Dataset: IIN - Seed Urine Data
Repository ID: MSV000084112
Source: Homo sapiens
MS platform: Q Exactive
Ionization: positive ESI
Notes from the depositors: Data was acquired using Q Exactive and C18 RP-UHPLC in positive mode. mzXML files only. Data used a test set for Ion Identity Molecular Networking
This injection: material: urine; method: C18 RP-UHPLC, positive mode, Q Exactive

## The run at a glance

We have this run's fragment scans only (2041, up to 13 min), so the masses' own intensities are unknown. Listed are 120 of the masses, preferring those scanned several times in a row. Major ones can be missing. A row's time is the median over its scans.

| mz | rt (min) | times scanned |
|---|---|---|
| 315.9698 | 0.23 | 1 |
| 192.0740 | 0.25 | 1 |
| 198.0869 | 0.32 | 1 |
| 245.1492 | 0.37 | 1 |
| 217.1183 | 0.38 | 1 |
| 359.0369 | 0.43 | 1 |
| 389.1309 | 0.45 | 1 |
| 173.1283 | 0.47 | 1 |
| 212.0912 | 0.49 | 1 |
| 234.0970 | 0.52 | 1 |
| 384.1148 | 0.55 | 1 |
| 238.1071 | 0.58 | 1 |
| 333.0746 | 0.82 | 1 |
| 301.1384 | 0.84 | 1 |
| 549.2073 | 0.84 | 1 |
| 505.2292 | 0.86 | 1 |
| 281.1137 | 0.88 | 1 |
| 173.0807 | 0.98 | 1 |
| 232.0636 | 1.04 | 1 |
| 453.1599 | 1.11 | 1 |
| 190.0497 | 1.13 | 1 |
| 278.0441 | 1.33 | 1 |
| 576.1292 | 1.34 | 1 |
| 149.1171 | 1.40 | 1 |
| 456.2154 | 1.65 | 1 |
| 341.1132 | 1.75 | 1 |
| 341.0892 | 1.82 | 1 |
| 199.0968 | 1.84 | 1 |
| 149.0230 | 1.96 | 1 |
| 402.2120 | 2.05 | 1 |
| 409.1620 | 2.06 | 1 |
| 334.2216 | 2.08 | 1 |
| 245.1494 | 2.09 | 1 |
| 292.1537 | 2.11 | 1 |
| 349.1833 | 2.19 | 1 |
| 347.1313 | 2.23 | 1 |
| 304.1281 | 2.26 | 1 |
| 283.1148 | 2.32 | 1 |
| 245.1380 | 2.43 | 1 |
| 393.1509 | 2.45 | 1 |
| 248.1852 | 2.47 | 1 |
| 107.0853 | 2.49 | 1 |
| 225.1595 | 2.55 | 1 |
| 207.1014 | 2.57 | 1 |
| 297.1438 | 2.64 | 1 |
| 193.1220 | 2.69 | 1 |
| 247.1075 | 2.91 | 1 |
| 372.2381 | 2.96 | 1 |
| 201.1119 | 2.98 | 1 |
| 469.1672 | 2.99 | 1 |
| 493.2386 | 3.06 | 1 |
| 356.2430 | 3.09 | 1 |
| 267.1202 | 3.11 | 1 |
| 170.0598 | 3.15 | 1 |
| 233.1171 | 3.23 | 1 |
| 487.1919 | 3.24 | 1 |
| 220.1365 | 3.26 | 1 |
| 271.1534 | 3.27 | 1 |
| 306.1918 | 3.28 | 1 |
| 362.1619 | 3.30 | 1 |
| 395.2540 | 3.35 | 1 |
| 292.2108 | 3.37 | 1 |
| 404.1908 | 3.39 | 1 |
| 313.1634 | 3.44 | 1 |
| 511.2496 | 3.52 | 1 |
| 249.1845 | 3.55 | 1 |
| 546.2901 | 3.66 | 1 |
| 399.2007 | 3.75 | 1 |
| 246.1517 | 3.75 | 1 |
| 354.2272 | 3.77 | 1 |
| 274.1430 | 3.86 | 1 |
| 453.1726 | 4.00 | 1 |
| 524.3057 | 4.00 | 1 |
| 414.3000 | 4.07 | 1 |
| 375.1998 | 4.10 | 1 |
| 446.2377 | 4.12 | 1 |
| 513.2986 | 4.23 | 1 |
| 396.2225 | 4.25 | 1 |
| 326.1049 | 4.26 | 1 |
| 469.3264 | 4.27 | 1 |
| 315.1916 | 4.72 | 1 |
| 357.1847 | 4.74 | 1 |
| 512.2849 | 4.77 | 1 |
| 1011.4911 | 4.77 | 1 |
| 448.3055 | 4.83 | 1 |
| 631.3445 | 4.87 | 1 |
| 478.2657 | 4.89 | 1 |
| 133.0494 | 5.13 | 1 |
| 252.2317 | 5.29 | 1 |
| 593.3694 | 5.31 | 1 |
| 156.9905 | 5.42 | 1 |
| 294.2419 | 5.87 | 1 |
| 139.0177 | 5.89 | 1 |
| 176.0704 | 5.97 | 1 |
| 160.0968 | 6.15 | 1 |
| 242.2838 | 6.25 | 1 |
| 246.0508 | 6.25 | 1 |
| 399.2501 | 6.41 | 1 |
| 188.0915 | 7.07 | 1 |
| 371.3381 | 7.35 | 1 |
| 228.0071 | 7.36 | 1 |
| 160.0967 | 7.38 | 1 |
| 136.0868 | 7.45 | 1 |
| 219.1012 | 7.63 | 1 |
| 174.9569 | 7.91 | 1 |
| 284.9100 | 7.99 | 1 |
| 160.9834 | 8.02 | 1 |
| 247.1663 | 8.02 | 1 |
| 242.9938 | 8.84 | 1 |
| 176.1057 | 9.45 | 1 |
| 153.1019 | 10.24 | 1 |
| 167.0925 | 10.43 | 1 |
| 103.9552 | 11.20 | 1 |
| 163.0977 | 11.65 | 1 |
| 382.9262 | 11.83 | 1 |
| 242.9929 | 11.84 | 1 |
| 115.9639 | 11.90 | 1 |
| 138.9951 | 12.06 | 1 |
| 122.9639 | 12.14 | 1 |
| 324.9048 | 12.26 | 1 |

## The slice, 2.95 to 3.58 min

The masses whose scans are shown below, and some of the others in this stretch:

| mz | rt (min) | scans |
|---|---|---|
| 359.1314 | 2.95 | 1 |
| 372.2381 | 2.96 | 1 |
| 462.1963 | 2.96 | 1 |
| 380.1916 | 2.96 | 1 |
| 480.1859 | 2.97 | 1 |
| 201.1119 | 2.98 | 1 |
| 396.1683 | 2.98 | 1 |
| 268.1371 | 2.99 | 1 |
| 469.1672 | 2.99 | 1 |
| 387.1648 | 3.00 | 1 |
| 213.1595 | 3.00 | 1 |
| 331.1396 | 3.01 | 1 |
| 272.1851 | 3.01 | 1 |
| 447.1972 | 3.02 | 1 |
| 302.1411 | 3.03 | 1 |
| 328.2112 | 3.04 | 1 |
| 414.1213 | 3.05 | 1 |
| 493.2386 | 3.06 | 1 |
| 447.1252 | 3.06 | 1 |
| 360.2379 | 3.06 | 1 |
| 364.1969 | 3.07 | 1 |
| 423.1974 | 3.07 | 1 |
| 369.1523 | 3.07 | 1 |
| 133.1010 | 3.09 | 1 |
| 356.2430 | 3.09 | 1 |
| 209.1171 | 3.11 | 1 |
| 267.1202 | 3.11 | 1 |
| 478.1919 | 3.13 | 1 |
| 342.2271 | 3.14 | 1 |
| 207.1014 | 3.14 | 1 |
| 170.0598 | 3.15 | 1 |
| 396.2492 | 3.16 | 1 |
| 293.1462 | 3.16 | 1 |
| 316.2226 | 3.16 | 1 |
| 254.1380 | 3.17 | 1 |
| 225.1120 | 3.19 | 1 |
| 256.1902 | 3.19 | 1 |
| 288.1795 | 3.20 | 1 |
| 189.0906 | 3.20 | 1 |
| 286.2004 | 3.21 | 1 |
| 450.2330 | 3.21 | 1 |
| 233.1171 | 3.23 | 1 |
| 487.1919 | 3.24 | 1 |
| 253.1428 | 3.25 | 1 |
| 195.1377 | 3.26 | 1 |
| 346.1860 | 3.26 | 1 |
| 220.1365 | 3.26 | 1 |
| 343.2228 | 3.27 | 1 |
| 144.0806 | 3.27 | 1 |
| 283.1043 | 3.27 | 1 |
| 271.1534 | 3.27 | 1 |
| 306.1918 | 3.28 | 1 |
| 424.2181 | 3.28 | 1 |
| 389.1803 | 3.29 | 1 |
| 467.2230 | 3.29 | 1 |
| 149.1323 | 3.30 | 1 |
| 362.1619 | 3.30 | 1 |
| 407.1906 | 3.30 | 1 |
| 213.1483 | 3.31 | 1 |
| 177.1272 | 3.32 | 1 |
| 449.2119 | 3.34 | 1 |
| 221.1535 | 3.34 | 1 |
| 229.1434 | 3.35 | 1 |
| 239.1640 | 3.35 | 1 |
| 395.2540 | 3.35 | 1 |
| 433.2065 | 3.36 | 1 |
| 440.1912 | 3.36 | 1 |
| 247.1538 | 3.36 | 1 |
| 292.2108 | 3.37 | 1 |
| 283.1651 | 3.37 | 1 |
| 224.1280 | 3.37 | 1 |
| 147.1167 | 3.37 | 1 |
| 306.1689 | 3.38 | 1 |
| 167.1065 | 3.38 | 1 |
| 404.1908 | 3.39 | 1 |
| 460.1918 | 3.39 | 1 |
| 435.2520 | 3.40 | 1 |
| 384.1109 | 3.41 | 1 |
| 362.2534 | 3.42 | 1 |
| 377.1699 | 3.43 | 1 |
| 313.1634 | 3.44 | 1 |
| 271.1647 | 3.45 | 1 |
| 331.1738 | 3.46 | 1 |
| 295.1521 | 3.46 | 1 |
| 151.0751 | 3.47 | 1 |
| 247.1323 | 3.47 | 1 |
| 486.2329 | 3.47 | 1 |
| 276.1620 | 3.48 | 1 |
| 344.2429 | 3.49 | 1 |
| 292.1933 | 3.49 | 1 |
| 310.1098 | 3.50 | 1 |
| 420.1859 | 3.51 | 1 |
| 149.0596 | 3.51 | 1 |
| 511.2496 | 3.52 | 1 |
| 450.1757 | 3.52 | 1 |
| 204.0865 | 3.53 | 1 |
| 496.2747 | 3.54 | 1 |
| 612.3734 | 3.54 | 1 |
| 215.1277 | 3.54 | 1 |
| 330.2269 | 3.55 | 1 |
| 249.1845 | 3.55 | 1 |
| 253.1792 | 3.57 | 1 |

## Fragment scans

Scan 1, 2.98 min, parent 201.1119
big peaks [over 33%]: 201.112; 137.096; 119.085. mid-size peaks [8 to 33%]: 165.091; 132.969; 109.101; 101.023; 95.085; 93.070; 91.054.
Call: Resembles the [M+H]+ spectrum of Hydroxysebacic acid (O=C(O)CCCCCCC(O)CC(=O)O, m/z 219.1227); the precursor differs by -H2O. (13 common, 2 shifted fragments) Ion formula C10H17O4+. Treat the relationship as a lead only.
Assigned peaks: 201.112 precursor; 165.091 C10H13O2+; 137.096 C9H13O+; 119.085 C9H11+; 109.101 C8H13+; 101.023 C4H5O3+; 95.085 C7H11+; 93.070 C7H9+; 91.054 C7H7+

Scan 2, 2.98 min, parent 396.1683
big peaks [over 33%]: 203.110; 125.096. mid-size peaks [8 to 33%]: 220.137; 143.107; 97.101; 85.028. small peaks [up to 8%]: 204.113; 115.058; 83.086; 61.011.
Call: Best ion formula, uncertain: C16H30NO8S+. Confidence 0.78.
Assigned peaks: 220.137 C10H22NO2S+; 203.110 C10H19O2S+; 143.107 C8H15O2+; 125.096 C8H13O+; 115.058 C6H11S+; 97.101 C7H13+; 85.028 C4H5O2+; 83.086 C6H11+; 61.011 C2H5S+

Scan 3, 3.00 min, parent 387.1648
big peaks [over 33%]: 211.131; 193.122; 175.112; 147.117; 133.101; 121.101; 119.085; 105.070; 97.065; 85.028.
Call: Best ion formula, uncertain: C18H27O9+. Confidence 0.76.
Assigned peaks: 193.122 C12H17O2+; 175.112 C12H15O+; 147.117 C11H15+; 133.101 C10H13+; 121.101 C9H13+; 119.085 C9H11+; 105.070 C8H9+; 97.065 C6H9O+; 85.028 C4H5O2+

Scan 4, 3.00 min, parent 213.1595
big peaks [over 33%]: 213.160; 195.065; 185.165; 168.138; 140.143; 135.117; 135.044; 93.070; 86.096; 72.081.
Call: Composition C11H21N2O2+; not identified further. Confidence 0.98. Class: Carboxylic acids and derivatives.
Assigned peaks: 213.160 precursor; 185.165 C10H21N2O+; 168.138 C10H18NO+; 140.143 C9H18N+; 135.117 C10H15+; 93.070 C7H9+; 86.096 C5H12N+; 72.081 C4H10N+

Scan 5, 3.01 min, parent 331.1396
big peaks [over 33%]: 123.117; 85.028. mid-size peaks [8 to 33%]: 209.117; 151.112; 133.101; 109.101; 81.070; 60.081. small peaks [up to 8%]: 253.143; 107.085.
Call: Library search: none. Formula candidates: C16H19N4O4+, score 0.77. If right, neutral C16H18N4O4, [M+H]+. Assuming C16H19N4O4+: assigned product ions: 209.117 C12H17O3+, 151.112 C10H15O+, 133.101 C10H13+, 123.117 C9H15+, 109.101 C8H13+, 107.085 C8H11+, 85.028 C4H5O2+, 81.070 C6H9+, 60.081 C3H10N+.

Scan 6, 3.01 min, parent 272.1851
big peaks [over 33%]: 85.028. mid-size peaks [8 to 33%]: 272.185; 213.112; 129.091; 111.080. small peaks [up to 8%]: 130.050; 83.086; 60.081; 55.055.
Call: Fragments are those of a acylcarnitine. Mass fits CAR 7:1, C14H25NO4, as [M+H]+.
Assigned peaks: 272.185 precursor; 213.112 C11H17O4+; 129.091 C7H13O2+; 111.080 C7H11O+; 85.028 C4H5O2+; 60.081 C3H10N+

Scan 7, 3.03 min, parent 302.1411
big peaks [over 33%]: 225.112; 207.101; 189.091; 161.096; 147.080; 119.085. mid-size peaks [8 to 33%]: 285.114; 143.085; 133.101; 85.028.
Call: Composition C14H24NO4S+; not identified further. Confidence 0.92.
Assigned peaks: 225.112 C12H17O4+; 207.101 C12H15O3+; 189.091 C12H13O2+; 161.096 C11H13O+; 147.080 C10H11O+; 143.085 C11H11+; 133.101 C10H13+; 119.085 C9H11+; 85.028 C4H5O2+

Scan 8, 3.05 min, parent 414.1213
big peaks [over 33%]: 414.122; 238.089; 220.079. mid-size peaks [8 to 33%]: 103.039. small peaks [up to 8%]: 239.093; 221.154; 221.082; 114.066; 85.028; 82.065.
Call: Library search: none. Formula: undetermined. Precursor loses C6H8O6 to 238.089. By mass alone: 103.039 C4H7O3+.

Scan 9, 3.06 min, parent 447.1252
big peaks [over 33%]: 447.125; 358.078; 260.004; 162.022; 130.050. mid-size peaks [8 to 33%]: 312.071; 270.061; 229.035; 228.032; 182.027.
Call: Ion C18H27N2O7S2+, likely [M+H]+ of C18H26N2O7S2; structure open. Confidence 0.95. Class: Carboxylic acids and derivatives.
Assigned peaks: 447.125 precursor; 358.078 C15H20NO5S2+; 312.071 C14H18NO3S2+; 260.004 C9H10NO4S2+; 228.032 C9H10NO4S+; 182.027 C8H8NO2S+; 162.022 C5H8NO3S+; 130.050 C5H8NO3+

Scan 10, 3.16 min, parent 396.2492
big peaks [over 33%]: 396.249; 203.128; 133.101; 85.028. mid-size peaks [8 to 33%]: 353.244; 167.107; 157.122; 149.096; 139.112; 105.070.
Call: Ion C20H34N3O5+; neutral C20H33N3O5, RDBE 6; structure open.
Assigned peaks: 396.249 precursor; 353.244 C19H33N2O4+; 203.128 C10H19O4+; 167.107 C10H15O2+; 157.122 C9H17O2+; 149.096 C10H13O+; 139.112 C9H15O+; 133.101 C10H13+; 105.070 C8H9+; 85.028 C4H5O2+

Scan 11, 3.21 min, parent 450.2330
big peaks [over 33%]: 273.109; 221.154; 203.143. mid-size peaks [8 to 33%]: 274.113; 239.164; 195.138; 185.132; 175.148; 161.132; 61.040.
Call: Ion C20H36NO10+, likely [M+NH4]+ of C20H32O10; structure open. Confidence 0.97.
Assigned peaks: 239.164 C14H23O3+; 221.154 C14H21O2+; 203.143 C14H19O+; 195.138 C12H19O2+; 185.132 C14H17+; 175.148 C13H19+; 161.132 C12H17+

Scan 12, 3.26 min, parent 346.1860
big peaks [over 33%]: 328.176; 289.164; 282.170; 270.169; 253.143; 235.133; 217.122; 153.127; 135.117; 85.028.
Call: Composition C16H28NO7+; not identified further. Confidence 0.99.
Assigned peaks: 328.176 C16H26NO6+; 289.164 C14H25O6+; 282.170 C15H24NO4+; 270.169 C14H24NO4+; 253.143 C14H21O4+; 235.133 C14H19O3+; 217.122 C14H17O2+; 153.127 C10H17O+; 135.117 C10H15+; 85.028 C4H5O2+

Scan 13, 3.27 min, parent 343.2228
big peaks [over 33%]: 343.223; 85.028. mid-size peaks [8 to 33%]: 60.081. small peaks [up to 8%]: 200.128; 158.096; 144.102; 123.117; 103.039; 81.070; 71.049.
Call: Ion C17H31N2O5+, likely [M+H]+ of C17H30N2O5; structure open. Confidence 0.74.
Assigned peaks: 343.223 precursor; 200.128 C10H18NO3+; 158.096 C11H12N+; 144.102 C7H14NO2+; 123.117 C9H15+; 103.039 C4H7O3+; 85.028 C4H5O2+; 81.070 C6H9+; 71.049 C4H7O+; 60.081 C3H10N+
Structure candidates for C17H30N2O5 [M+H]+, most likely first: 0.15 CCCCCC1=NOC(CC(=O)OC(CC(=O)[O-])C[N+](C)(C)C)C1 (in silico); 0.85 other

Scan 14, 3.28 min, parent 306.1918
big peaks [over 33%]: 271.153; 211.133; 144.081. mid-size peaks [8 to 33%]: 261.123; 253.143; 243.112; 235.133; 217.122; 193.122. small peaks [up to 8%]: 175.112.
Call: Best ion formula, uncertain: C14H28NO6+. Confidence 0.56.
Assigned peaks: 271.153 C14H23O5+; 253.143 C14H21O4+; 235.133 C14H19O3+; 217.122 C14H17O2+; 211.133 C12H19O3+; 193.122 C12H17O2+; 175.112 C12H15O+

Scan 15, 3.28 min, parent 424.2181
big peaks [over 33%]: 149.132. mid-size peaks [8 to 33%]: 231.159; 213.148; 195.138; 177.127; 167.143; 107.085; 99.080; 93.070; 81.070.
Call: Ion C18H34NO10+, likely [M+NH4]+ of C18H30O10; structure open. Confidence 1.00.
Assigned peaks: 231.159 C12H23O4+; 213.148 C12H21O3+; 195.138 C12H19O2+; 177.127 C12H17O+; 167.143 C11H19O+; 149.132 C11H17+; 107.085 C8H11+; 99.080 C6H11O+; 93.070 C7H9+; 81.070 C6H9+

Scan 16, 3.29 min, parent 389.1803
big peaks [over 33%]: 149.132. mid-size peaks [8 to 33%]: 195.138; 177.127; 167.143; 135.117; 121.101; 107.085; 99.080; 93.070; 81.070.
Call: Comes out with scan 15, and the two masses fit one molecule, C18H30O10, as [M+NH4]+ there and [M+H-H2O]+ here. That would make the ion C18H29O9+.
Assigned peaks: 195.138 C12H19O2+; 177.127 C12H17O+; 167.143 C11H19O+; 149.132 C11H17+; 135.117 C10H15+; 121.101 C9H13+; 107.085 C8H11+; 99.080 C6H11O+; 93.070 C7H9+; 81.070 C6H9+

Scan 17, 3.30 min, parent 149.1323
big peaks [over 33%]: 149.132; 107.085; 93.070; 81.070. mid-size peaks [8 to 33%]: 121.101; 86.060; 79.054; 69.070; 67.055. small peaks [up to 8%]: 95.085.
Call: Composition C11H17+; not identified further. Confidence 1.00.
Assigned peaks: 149.132 precursor; 121.101 C9H13+; 107.085 C8H11+; 95.085 C7H11+; 93.070 C7H9+; 81.070 C6H9+; 79.054 C6H7+; 69.070 C5H9+; 67.055 C5H7+

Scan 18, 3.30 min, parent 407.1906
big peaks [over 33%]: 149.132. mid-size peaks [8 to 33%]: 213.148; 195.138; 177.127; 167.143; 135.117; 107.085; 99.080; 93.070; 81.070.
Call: Comes out with scan 15, and the two masses fit one molecule, C18H30O10, as [M+NH4]+ there and [M+H]+ here. That would make the ion C18H31O10+.
Assigned peaks: 213.148 C12H21O3+; 195.138 C12H19O2+; 177.127 C12H17O+; 167.143 C11H19O+; 149.132 C11H17+; 135.117 C10H15+; 107.085 C8H11+; 99.080 C6H11O+; 93.070 C7H9+; 81.070 C6H9+

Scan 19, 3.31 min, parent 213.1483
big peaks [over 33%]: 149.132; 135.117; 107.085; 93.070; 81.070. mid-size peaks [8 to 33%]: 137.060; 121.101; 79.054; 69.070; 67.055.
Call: Composition C12H21O3+; not identified further. Confidence 1.00.
Assigned peaks: 149.132 C11H17+; 135.117 C10H15+; 121.101 C9H13+; 107.085 C8H11+; 93.070 C7H9+; 81.070 C6H9+; 79.054 C6H7+; 69.070 C5H9+; 67.055 C5H7+

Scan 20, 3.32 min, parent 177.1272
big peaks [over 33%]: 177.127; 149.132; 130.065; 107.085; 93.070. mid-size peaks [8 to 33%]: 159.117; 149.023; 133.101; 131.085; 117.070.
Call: Composition C12H17O+; not identified further. Confidence 1.00.
Assigned peaks: 177.127 precursor; 159.117 C12H15+; 149.132 C11H17+; 133.101 C10H13+; 131.085 C10H11+; 117.070 C9H9+; 107.085 C8H11+; 93.070 C7H9+

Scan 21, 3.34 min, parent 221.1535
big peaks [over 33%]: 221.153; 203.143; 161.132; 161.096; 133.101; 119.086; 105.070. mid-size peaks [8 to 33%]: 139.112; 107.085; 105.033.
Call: Composition C14H21O2+; not identified further. Confidence 1.00.
Assigned peaks: 221.153 precursor; 203.143 C14H19O+; 161.132 C12H17+; 161.096 C11H13O+; 139.112 C9H15O+; 133.101 C10H13+; 119.086 C9H11+; 107.085 C8H11+; 105.070 C8H9+; 105.033 C7H5O+

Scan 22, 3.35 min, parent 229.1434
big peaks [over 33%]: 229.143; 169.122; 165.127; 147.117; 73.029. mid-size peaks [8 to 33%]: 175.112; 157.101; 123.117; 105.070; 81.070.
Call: [M+H]+ of C12H20O4. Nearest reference: FA 12:2;O2; the fit is partial. (fatty acid).
Assigned peaks: 229.143 precursor; 175.112 C12H15O+; 165.127 C11H17O+; 157.101 C12H13+; 147.117 C11H15+; 123.117 C9H15+; 105.070 C8H9+; 81.070 C6H9+

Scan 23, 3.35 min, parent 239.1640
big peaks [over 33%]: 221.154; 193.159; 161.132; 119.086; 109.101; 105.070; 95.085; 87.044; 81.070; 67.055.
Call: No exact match. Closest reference: 1-methyl-4-(6-methylhept-5-en-2-yl)-2,3-dioxabicyclo[2.2.2]oct-5-ene, CC(C)=CCCC(C)C12C=CC(C)(CC1)OO2 ([M+H]+ 237.1849), shifted by +1.9793 (+O -CH2). (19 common, 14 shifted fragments) That gives C14H22O3 ([M+H]+). The link is tentative.
Assigned peaks: 221.154 C14H21O2+; 193.159 C13H21O+; 161.132 C12H17+; 119.086 C9H11+; 109.101 C8H13+; 105.070 C8H9+; 95.085 C7H11+; 87.044 C4H7O2+; 81.070 C6H9+; 67.055 C5H7+

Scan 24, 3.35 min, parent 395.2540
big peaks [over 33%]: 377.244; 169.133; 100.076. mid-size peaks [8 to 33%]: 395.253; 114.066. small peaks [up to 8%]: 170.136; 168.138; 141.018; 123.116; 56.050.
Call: Best ion formula, uncertain: C21H35N2O5+. Confidence 0.73.
Assigned peaks: 395.253 precursor; 377.244 C21H33N2O4+; 169.133 C9H17N2O+; 168.138 C10H18NO+; 141.018 C6H5O4+; 123.116 C9H15+; 100.076 C5H10NO+; 56.050 C3H6N+

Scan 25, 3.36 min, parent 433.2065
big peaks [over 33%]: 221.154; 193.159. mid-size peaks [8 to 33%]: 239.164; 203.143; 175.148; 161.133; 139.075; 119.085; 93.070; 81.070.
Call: Ion C20H33O10+, likely [M+H]+ of C20H32O10; structure open. Confidence 0.78.
Assigned peaks: 239.164 C14H23O3+; 221.154 C14H21O2+; 203.143 C14H19O+; 193.159 C13H21O+; 175.148 C13H19+; 161.133 C12H17+; 139.075 C8H11O2+; 119.085 C9H11+; 93.070 C7H9+; 81.070 C6H9+

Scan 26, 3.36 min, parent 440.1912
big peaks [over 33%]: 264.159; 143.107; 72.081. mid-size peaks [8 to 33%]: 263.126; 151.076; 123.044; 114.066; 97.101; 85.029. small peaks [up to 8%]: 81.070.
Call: Best ion formula, uncertain: C21H30NO9+. A better scan would help confirm this. Confidence 0.69.
Assigned peaks: 264.159 C15H22NO3+; 151.076 C9H11O2+; 143.107 C8H15O2+; 123.044 C7H7O2+; 97.101 C7H13+; 85.029 C4H5O2+; 81.070 C6H9+; 72.081 C4H10N+

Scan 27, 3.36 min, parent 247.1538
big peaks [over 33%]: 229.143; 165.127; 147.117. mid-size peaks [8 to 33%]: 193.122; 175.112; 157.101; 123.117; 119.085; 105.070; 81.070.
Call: Ion C12H23O5+, likely [M+H]+ of C12H22O5; structure open. Confidence 0.99.
Assigned peaks: 229.143 C12H21O4+; 193.122 C12H17O2+; 175.112 C12H15O+; 165.127 C11H17O+; 157.101 C12H13+; 147.117 C11H15+; 123.117 C9H15+; 119.085 C9H11+; 105.070 C8H9+; 81.070 C6H9+
Structure candidates for C12H22O5 [M+H]+, most likely first: 0.43 3-hydroxydodecanedioic acid, O=C(O)CCCCCCCCC(O)CC(=O)O; 0.08 6-hydroxydodecanedioic acid, O=C(O)CCCCCC(O)CCCCC(=O)O; 0.05 5-hydroxydodecanedioic acid, O=C(O)CCCCCCC(O)CCCC(=O)O; 0.44 other

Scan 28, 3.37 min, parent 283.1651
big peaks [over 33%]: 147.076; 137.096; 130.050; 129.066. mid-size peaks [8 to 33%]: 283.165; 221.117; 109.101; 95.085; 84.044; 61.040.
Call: Composition C14H23N2O4+; not identified further. Confidence 0.99. Class: Carboxylic acids and derivatives.
Assigned peaks: 283.165 precursor; 221.117 C13H17O3+; 147.076 C5H11N2O3+; 137.096 C9H13O+; 130.050 C5H8NO3+; 129.066 C5H9N2O2+; 109.101 C8H13+; 95.085 C7H11+; 84.044 C4H6NO+

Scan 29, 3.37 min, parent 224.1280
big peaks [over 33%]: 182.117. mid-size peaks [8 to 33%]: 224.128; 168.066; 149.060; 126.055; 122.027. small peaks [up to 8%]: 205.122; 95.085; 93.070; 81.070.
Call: Composition C12H18NO3+; not identified further. Confidence 1.00.
Assigned peaks: 224.128 precursor; 182.117 C10H16NO2+; 168.066 C8H10NO3+; 149.060 C9H9O2+; 126.055 C6H8NO2+; 95.085 C7H11+; 93.070 C7H9+; 81.070 C6H9+

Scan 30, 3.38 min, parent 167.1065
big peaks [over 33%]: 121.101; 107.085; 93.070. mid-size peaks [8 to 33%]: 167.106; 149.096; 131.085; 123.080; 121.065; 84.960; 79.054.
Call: Composition C10H15O2+; not identified further. Confidence 1.00.
Assigned peaks: 167.106 precursor; 149.096 C10H13O+; 131.085 C10H11+; 123.080 C8H11O+; 121.101 C9H13+; 121.065 C8H9O+; 107.085 C8H11+; 93.070 C7H9+; 79.054 C6H7+

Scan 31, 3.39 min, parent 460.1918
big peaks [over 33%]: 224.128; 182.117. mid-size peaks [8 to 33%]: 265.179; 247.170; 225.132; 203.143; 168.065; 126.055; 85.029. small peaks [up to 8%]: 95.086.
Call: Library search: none. Formula candidates: C19H30N3O10+, score 0.63. If right, neutral C19H29N3O10, [M+H]+. Assuming C19H30N3O10+: fragments: 265.179 C16H25O3+, 247.170 C16H23O2+, 224.128 C12H18NO3+, 203.143 C14H19O+, 182.117 C10H16NO2+, 168.065 C8H10NO3+, 126.055 C6H8NO2+, 95.086 C7H11+, 85.029 C4H5O2+.

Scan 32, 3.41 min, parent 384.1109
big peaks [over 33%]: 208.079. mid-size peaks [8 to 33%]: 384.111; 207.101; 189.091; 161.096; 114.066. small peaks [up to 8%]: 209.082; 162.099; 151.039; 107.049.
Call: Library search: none. Formula: undetermined. Precursor loses C6H8O6 to 208.079. By mass alone: 114.066 C4H8N3O+, 107.049 C7H7O+.

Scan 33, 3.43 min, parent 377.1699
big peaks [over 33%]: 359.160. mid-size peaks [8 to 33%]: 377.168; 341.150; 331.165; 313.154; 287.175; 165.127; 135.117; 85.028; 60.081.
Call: Ion C19H25N2O6+, likely [M+H]+ of C19H24N2O6; structure open. Confidence 0.82.
Assigned peaks: 377.168 precursor; 359.160 C19H23N2O5+; 341.150 C19H21N2O4+; 331.165 C18H23N2O4+; 313.154 C18H21N2O3+; 287.175 C17H23N2O2+; 165.127 C11H17O+; 135.117 C10H15+; 85.028 C4H5O2+; 60.081 C3H10N+

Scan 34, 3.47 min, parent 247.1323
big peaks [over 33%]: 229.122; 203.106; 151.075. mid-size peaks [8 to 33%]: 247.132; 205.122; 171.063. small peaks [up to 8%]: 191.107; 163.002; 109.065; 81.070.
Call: Composition C15H19O3+; not identified further. Confidence 1.00. Class: Benzopyrans.
Assigned peaks: 247.132 precursor; 229.122 C15H17O2+; 205.122 C13H17O2+; 203.106 C13H15O2+; 191.107 C12H15O2+; 151.075 C9H11O2+; 109.065 C7H9O+; 81.070 C6H9+

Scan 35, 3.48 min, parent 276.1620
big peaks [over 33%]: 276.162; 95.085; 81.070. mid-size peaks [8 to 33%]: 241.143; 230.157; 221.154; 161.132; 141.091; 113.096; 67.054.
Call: C13H26NO3S+ fits the precursor's mass; [M+H]+ of C13H25NO3S. Structure not assigned.
Assigned peaks: 276.162 precursor; 230.157 C12H24NOS+; 161.132 C12H17+; 141.091 C8H13O2+; 113.096 C7H13O+; 95.085 C7H11+; 81.070 C6H9+; 67.054 C5H7+

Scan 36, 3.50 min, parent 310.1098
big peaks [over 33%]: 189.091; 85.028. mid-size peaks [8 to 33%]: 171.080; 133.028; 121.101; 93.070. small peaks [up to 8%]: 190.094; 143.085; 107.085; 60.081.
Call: Composition C15H20NO4S+; not identified further. Confidence 0.91.
Assigned peaks: 189.091 C12H13O2+; 171.080 C12H11O+; 143.085 C11H11+; 133.028 C8H5O2+; 121.101 C9H13+; 107.085 C8H11+; 93.070 C7H9+; 85.028 C4H5O2+; 60.081 C3H10N+

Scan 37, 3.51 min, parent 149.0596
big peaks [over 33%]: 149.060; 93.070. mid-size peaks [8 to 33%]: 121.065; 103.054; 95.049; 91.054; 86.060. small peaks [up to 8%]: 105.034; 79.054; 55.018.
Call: Composition C9H9O2+; not identified further. Confidence 0.99.
Assigned peaks: 149.060 precursor; 121.065 C8H9O+; 105.034 C7H5O+; 103.054 C8H7+; 95.049 C6H7O+; 93.070 C7H9+; 91.054 C7H7+; 79.054 C6H7+; 55.018 C3H3O+

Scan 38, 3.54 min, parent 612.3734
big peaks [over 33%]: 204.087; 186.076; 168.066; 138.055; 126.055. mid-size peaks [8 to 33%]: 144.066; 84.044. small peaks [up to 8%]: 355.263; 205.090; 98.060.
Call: Ion C32H54NO10+, likely [M+H]+ of C32H53NO10; structure open. Confidence 0.98. Class: Steroids and steroid derivatives.
Assigned peaks: 355.263 C24H35O2+; 204.087 C8H14NO5+; 186.076 C8H12NO4+; 168.066 C8H10NO3+; 144.066 C6H10NO3+; 138.055 C7H8NO2+; 126.055 C6H8NO2+; 98.060 C5H8NO+; 84.044 C4H6NO+
Structure candidates for C32H53NO10 [M+H]+, most likely first: 0.12 CC(=O)NC1C(OC2CCC3(C)C(C2)C(O)C(O)C2C4CCC(C(C)CCC(=O)O)C4(C)CCC23)OC(CO)C(O)C1O; 0.11 CC(=O)NC1C(OC2CCC3(C)C(C2)CC(O)C2C3CC(O)C3(C)C(C(C)CCC(=O)O)CCC23)OC(CO)C(O)C1O; 0.06 CC(=O)NC1C(OC2C(O)C3C4CCC(C(C)CCC(=O)O)C4(C)CCC3C3(C)CCC(O)CC23)OC(CO)C(O)C1O (in silico); 0.71 other

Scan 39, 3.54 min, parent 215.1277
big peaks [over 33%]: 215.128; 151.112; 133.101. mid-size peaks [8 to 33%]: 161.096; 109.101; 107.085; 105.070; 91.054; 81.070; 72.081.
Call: Tentatively the lipid FA 11:2;O2 (C11H18O4, [M+H]+). Confidence 0.63.
Assigned peaks: 215.128 precursor; 161.096 C11H13O+; 151.112 C10H15O+; 133.101 C10H13+; 109.101 C8H13+; 107.085 C8H11+; 105.070 C8H9+; 91.054 C7H7+; 81.070 C6H9+

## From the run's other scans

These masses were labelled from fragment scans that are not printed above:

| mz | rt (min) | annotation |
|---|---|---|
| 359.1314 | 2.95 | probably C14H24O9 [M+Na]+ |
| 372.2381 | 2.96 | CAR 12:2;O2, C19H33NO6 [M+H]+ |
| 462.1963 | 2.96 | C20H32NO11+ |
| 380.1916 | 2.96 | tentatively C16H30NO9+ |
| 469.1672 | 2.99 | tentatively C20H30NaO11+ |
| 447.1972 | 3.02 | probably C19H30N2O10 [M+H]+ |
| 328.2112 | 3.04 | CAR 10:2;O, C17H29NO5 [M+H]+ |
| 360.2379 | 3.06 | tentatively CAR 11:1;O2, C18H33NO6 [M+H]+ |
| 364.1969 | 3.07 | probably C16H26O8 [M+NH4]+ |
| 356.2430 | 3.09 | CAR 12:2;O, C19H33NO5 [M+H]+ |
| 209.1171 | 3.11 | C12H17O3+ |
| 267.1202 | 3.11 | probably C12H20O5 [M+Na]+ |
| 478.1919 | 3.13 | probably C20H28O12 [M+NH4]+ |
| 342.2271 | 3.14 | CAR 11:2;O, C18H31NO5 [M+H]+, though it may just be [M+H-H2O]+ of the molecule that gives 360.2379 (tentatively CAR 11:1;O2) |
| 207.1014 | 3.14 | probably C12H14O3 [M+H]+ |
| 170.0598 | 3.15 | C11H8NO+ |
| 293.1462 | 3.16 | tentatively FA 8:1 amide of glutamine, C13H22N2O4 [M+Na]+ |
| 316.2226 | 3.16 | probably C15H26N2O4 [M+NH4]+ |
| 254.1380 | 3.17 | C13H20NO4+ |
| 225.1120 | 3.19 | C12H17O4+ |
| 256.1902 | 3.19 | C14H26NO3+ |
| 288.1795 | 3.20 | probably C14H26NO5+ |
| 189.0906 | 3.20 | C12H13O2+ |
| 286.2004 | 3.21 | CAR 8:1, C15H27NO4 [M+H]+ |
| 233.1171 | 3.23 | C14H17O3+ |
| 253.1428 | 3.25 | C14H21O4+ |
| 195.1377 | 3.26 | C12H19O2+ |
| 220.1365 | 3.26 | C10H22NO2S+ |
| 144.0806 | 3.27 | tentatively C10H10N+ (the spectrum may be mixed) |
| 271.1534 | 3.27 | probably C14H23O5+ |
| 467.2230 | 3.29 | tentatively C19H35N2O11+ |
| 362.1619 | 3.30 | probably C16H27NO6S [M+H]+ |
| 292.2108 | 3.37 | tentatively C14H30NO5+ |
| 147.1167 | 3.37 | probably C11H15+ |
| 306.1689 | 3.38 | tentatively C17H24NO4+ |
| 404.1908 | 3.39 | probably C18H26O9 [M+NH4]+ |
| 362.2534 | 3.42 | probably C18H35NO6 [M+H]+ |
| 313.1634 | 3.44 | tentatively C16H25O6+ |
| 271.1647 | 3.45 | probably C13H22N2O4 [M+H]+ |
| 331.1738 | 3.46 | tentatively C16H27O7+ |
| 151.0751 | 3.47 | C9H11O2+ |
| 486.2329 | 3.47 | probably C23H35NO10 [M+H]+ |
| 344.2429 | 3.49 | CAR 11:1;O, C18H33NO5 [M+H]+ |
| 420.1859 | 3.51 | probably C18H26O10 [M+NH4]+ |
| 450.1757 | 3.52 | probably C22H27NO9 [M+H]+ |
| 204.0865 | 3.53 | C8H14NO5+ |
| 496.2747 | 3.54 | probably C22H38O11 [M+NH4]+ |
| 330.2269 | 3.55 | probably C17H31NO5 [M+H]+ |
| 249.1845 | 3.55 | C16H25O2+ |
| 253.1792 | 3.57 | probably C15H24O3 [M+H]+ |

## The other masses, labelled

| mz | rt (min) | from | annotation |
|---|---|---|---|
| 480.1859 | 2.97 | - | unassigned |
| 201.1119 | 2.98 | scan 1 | C10H17O4+ |
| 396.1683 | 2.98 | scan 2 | tentatively C16H30NO8S+ |
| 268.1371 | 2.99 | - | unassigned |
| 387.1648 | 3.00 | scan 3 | tentatively C18H27O9+ |
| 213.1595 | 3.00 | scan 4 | C11H21N2O2+ |
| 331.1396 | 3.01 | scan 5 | unassigned |
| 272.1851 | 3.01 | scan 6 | CAR 7:1, C14H25NO4 [M+H]+ |
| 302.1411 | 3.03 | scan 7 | C14H24NO4S+ |
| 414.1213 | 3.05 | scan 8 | unassigned |
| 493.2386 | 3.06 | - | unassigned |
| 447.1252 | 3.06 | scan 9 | probably C18H26N2O7S2 [M+H]+ |
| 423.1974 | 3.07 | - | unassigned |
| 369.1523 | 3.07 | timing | probably [M+Na]+ of the molecule that gives 364.1969 (C16H26O8) |
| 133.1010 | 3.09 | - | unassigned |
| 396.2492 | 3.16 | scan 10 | C20H34N3O5+ |
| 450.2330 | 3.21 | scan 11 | probably C20H32O10 [M+NH4]+ |
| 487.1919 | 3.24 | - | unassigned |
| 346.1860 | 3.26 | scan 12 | C16H28NO7+ |
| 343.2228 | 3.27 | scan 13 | probably C17H30N2O5 [M+H]+ |
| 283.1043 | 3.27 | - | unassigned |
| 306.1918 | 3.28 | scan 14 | tentatively C14H28NO6+ |
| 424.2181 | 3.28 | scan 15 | probably C18H30O10 [M+NH4]+ |
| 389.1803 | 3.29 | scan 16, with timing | probably [M+H-H2O]+ of the molecule that gives 424.2181 (C18H30O10) |
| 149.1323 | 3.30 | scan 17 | C11H17+ |
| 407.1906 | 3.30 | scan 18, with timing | probably [M+H]+ of the molecule that gives 424.2181 (C18H30O10) |
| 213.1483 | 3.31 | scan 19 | C12H21O3+ |
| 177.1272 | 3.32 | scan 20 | C12H17O+ |
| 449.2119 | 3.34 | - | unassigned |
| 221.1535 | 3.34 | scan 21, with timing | probably [M+H-H2O]+ of the molecule that gives 239.1640 (C14H22O3) |
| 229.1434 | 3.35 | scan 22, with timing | tentatively FA 12:2;O2 or an isomer, C12H20O4 [M+H]+, though it may just be [M+H-H2O]+ of the molecule that gives 247.1538 (C12H22O5) |
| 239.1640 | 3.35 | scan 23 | probably C14H22O3 [M+H]+ |
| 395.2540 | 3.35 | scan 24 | tentatively C21H35N2O5+ |
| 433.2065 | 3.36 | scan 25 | probably C20H32O10 [M+H]+ |
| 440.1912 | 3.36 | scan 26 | tentatively C21H30NO9+ |
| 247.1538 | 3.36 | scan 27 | probably C12H22O5 [M+H]+ |
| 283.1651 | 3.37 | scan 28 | C14H23N2O4+ |
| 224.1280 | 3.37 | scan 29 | C12H18NO3+ |
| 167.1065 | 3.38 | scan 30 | C10H15O2+ |
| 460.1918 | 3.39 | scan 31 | unassigned |
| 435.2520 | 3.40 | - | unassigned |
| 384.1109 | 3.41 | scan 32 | unassigned |
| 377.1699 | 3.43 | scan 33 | probably C19H24N2O6 [M+H]+ |
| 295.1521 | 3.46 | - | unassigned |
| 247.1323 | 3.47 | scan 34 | C15H19O3+ |
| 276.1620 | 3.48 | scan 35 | probably C13H25NO3S [M+H]+ |
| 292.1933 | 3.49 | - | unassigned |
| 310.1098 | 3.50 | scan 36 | C15H20NO4S+ |
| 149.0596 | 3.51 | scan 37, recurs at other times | C9H9O2+ (perhaps background, or a peak's tail) |
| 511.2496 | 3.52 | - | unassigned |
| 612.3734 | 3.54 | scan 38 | probably C32H53NO10 [M+H]+ |
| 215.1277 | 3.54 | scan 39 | tentatively FA 11:2;O2, C11H18O4 [M+H]+ |

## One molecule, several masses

- At 3.07 min, 2 masses probably come from one molecule, C16H26O8: 364.1969 [M+NH4]+ and 369.1523 [M+Na]+.
- At 3.28 min, 3 masses probably come from one molecule, C18H30O10: 424.2181 [M+NH4]+, 407.1906 [M+H]+ and 389.1803 [M+H-H2O]+.
- At 3.35 min, 2 masses probably come from one molecule, C14H22O3: 239.1640 [M+H]+ and 221.1535 [M+H-H2O]+.